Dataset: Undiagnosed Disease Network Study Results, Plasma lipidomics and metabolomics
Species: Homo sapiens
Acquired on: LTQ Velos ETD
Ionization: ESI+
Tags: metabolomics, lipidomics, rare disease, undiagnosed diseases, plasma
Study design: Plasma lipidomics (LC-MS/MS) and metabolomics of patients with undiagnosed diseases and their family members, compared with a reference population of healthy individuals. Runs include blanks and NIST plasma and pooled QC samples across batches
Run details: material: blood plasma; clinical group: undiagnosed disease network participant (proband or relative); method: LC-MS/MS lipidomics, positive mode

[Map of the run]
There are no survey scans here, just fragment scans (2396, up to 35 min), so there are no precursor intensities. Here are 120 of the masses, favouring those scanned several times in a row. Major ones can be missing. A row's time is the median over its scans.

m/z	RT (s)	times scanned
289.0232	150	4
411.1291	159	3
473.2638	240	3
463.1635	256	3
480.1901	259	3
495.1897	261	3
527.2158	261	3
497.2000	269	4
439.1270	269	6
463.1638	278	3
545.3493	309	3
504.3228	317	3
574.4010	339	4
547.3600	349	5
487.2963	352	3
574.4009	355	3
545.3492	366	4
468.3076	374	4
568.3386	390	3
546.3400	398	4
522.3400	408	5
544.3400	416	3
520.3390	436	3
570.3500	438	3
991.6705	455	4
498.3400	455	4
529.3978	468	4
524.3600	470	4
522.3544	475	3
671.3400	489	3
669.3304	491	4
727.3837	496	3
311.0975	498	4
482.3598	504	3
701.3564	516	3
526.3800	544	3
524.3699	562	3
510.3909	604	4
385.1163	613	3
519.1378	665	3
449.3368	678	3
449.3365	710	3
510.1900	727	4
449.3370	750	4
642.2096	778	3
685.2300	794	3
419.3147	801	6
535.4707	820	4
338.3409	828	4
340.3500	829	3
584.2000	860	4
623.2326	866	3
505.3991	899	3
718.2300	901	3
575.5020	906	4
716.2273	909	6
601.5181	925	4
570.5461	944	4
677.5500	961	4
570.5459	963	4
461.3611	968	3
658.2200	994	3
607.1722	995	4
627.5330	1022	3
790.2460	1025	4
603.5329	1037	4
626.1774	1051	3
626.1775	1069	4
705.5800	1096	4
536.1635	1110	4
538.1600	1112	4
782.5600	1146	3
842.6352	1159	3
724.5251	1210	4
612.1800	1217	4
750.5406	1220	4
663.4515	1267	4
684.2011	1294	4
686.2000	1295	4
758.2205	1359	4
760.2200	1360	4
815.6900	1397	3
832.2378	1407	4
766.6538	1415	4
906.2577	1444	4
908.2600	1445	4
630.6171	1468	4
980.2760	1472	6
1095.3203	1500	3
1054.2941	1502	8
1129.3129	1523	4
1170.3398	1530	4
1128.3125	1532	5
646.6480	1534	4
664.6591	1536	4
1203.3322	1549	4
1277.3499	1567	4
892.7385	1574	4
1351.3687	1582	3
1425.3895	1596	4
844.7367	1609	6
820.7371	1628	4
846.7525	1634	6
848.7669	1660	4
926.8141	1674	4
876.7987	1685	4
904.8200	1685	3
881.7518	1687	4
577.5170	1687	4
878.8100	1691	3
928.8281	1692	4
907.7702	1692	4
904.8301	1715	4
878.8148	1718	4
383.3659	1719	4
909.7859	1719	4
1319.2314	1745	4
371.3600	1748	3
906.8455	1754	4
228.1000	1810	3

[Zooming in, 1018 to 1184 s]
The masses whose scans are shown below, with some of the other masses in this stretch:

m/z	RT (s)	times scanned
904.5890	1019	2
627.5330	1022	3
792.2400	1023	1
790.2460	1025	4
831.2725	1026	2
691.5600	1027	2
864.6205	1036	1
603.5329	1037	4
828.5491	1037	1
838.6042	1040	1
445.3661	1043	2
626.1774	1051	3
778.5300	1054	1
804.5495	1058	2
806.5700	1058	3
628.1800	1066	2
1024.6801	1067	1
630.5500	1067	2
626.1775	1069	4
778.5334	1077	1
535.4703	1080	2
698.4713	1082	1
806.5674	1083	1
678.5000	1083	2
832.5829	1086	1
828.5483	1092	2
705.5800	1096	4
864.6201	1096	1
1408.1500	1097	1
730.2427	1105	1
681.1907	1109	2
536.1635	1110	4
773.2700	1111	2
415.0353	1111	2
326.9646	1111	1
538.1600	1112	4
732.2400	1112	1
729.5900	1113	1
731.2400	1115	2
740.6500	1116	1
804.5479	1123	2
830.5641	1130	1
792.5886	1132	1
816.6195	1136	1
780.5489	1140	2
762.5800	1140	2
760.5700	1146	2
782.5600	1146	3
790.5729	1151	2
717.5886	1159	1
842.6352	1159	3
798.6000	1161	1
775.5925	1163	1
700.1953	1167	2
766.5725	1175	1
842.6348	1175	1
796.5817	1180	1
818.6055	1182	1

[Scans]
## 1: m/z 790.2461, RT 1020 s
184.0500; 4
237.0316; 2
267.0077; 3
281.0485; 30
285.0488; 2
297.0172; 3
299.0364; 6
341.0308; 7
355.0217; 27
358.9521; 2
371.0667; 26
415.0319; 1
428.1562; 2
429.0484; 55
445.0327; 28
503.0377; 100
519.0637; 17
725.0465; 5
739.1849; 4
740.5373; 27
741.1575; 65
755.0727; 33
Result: Reads as siloxane background ion. This scan alone may not settle the call. Confidence 0.93.

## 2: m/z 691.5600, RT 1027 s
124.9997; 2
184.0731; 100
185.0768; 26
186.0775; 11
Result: Reads as inorganic or metal-containing ion. This scan alone may not settle the call. Confidence 0.53.

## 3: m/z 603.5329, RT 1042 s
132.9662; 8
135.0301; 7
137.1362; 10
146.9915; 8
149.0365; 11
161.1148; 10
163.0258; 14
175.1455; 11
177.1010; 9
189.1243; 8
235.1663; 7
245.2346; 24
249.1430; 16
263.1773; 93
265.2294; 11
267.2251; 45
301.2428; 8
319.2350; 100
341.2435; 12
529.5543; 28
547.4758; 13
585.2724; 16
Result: Best ion formula, uncertain: C39H71O4+. This scan alone may not settle the call.

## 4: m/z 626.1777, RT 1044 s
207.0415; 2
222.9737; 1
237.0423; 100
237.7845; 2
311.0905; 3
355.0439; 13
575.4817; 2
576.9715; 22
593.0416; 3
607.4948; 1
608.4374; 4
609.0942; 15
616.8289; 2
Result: Reads as siloxane background ion. This scan alone may not settle the call. Confidence 0.93.

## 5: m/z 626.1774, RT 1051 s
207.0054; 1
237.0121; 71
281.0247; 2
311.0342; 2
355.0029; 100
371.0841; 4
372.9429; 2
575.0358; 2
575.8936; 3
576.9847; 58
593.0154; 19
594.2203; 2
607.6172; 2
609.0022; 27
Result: Reads as siloxane background ion. This scan alone may not settle the call. Confidence 0.93.

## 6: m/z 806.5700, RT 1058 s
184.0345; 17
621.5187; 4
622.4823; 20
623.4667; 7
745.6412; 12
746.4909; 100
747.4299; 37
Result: Best ion formula, uncertain: C46H81NO8P+.

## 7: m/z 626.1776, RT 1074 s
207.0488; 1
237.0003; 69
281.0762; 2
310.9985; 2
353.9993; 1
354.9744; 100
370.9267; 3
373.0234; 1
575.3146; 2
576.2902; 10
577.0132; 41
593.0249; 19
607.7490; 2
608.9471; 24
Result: Reads as siloxane background ion. This scan alone may not settle the call. Confidence 0.93.

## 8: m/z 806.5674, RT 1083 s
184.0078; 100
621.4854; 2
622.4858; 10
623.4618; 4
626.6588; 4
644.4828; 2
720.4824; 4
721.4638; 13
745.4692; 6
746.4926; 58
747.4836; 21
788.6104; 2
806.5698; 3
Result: Best ion formula, uncertain: C46H81NO8P+. This scan alone may not settle the call.

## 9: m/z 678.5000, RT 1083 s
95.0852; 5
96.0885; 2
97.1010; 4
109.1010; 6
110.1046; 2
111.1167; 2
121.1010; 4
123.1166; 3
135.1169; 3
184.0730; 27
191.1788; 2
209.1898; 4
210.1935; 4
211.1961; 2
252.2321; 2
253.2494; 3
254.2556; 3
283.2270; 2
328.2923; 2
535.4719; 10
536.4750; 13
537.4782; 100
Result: Best ion formula, uncertain: C44H69ClNO2+. This scan alone may not settle the call.

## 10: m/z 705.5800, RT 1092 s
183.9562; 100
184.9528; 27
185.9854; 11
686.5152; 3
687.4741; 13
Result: Best ion formula, uncertain: C40H82O7P+. This scan alone may not settle the call.

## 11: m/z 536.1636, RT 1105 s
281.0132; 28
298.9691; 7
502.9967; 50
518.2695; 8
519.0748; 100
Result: Reads as siloxane background ion. This scan alone may not settle the call. Confidence 0.93.

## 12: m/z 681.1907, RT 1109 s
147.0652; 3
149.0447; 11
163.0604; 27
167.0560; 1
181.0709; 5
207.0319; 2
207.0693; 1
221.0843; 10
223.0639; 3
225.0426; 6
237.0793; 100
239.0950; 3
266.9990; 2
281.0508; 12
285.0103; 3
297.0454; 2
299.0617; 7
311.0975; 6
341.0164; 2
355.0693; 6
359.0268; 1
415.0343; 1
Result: Tentative formulas, best first: C33H33N2O14+, score 0.10; C34H37N2O9S2+, score 0.10. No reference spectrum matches.

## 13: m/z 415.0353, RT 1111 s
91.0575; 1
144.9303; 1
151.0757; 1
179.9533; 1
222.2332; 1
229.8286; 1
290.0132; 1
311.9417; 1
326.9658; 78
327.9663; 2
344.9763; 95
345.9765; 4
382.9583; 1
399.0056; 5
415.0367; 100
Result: Reads as inorganic or metal-containing ion. Confidence 0.80.

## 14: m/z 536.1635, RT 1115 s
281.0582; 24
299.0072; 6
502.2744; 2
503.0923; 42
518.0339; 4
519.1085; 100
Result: Reads as siloxane background ion. This scan alone may not settle the call. Confidence 0.93.

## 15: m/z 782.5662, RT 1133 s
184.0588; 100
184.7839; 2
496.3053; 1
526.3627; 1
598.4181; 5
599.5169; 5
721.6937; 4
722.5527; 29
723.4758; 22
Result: Best ion formula, uncertain: C44H81NO8P+.

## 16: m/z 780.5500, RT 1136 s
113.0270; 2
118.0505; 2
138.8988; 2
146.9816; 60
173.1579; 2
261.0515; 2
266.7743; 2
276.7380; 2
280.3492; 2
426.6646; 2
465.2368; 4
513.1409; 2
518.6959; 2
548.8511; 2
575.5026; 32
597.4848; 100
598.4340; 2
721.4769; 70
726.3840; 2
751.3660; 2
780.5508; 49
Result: C42H80NNaO8P+; most likely C42H80NO8P as [M+Na]+. No structure assigned. Confidence 0.82. Class: Glycerophospholipids.
Annotated peaks: 146.9816 C2H5NaO4P+; 465.2368 C23H39NaO6P+; 721.4769 C39H71NaO8P+; 780.5508 C42H80NNaO8P+ (precursor)

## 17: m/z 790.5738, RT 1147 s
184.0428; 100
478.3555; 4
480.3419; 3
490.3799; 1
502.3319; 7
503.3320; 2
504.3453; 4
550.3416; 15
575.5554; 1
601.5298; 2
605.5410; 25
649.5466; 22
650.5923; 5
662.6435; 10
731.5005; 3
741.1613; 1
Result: Best ion formula, uncertain: C46H81NO7P+. This scan alone may not settle the call. Confidence 0.77.
Annotated peaks: 504.3453 C26H51NO6P+; 550.3416 C31H51O6P+•

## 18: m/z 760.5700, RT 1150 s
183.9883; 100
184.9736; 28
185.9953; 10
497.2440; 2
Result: Best ion formula, uncertain: C45H78NO8+.

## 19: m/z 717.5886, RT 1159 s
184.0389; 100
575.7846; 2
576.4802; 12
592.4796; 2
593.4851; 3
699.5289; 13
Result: Best ion formula, uncertain: C40H82N2O6P+. This scan alone may not settle the call.

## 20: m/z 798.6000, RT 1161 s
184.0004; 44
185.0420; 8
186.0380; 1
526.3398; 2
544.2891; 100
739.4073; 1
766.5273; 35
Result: Best ion formula, uncertain: C45H85NO8P+. This scan alone may not settle the call. Much of the strong signal is not assigned to this ion.

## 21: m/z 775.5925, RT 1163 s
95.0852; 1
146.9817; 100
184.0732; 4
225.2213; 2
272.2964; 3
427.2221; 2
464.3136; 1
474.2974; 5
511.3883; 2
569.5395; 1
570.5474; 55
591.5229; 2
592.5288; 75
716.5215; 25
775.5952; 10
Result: Best ion formula, uncertain: C42H84N2O8P+. This scan alone may not settle the call. Confidence 0.78.
Annotated peaks: 184.0732 C5H15NO4P+; 474.2974 C24H45NO6P+; 592.5288 C37H70NO4+; 716.5215 C39H75NO8P+; 775.5952 C42H84N2O8P+ (precursor)

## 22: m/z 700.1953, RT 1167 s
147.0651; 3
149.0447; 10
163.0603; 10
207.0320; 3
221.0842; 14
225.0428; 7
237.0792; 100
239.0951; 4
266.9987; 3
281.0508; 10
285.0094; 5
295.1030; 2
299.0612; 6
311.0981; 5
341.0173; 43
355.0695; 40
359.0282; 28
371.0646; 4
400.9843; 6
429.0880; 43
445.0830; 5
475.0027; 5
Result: Reads as siloxane background ion. Confidence 0.95.

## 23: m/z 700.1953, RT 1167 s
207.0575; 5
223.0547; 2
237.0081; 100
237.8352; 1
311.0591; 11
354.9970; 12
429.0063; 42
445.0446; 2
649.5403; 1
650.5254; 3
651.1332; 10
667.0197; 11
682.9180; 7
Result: Reads as siloxane background ion. This scan alone may not settle the call. Confidence 0.93.

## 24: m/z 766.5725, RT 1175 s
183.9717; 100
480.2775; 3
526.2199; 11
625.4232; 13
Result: Best ion formula, uncertain: C44H81NO7P+. Much of the strong signal is not assigned to this ion.

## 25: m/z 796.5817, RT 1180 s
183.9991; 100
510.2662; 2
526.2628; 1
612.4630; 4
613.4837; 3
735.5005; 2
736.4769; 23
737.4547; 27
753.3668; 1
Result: Best ion formula, uncertain: C45H83NO8P+. This scan alone may not settle the call.

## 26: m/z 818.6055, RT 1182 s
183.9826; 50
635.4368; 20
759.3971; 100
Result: Best ion formula, uncertain: C48H85NO7P+. This scan alone may not settle the call. Much of the strong signal is not assigned to this ion.

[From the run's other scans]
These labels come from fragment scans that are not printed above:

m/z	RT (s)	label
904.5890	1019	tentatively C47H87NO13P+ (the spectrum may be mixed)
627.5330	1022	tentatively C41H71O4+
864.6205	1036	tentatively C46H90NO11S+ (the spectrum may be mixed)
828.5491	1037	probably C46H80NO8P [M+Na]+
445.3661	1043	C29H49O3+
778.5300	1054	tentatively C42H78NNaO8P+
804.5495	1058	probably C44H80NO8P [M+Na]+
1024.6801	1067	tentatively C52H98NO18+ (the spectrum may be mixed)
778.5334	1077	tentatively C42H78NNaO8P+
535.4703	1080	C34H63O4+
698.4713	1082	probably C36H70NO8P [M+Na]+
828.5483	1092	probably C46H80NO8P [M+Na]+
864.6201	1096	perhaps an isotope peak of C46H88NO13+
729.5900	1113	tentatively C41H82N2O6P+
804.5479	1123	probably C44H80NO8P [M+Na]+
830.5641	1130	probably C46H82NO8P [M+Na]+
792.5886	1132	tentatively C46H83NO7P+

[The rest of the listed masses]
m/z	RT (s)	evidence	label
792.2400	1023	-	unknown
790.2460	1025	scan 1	probably a siloxane background ion
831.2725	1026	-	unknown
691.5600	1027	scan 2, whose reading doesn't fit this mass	unknown
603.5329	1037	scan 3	tentatively C39H71O4+
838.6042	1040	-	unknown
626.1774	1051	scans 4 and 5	probably a siloxane background ion
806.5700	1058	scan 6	tentatively C46H81NO8P+
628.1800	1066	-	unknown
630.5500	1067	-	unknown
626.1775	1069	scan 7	probably a siloxane background ion
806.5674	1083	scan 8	tentatively C46H81NO8P+
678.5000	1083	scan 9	tentatively C44H69ClNO2+
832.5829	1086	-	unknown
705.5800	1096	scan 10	tentatively C40H82O7P+
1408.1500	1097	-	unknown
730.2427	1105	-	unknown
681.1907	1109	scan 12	unknown
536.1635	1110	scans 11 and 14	probably a siloxane background ion
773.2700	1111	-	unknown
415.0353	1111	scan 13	probably an inorganic or metal-containing ion
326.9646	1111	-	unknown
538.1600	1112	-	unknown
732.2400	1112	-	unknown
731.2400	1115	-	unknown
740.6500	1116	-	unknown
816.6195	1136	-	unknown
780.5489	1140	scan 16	probably C42H80NO8P [M+Na]+
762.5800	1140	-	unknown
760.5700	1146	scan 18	tentatively C45H78NO8+
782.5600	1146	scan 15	tentatively C44H81NO8P+
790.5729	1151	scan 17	tentatively C46H81NO7P+
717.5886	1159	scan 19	tentatively C40H82N2O6P+
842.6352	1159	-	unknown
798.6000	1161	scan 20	tentatively C45H85NO8P+ (the spectrum may be mixed)
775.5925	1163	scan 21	tentatively C42H84N2O8P+
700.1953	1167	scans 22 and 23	probably a siloxane background ion
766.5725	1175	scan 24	tentatively C44H81NO7P+ (the spectrum may be mixed)
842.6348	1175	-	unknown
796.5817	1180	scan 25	tentatively C45H83NO8P+
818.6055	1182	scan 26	tentatively C48H85NO7P+ (the spectrum may be mixed)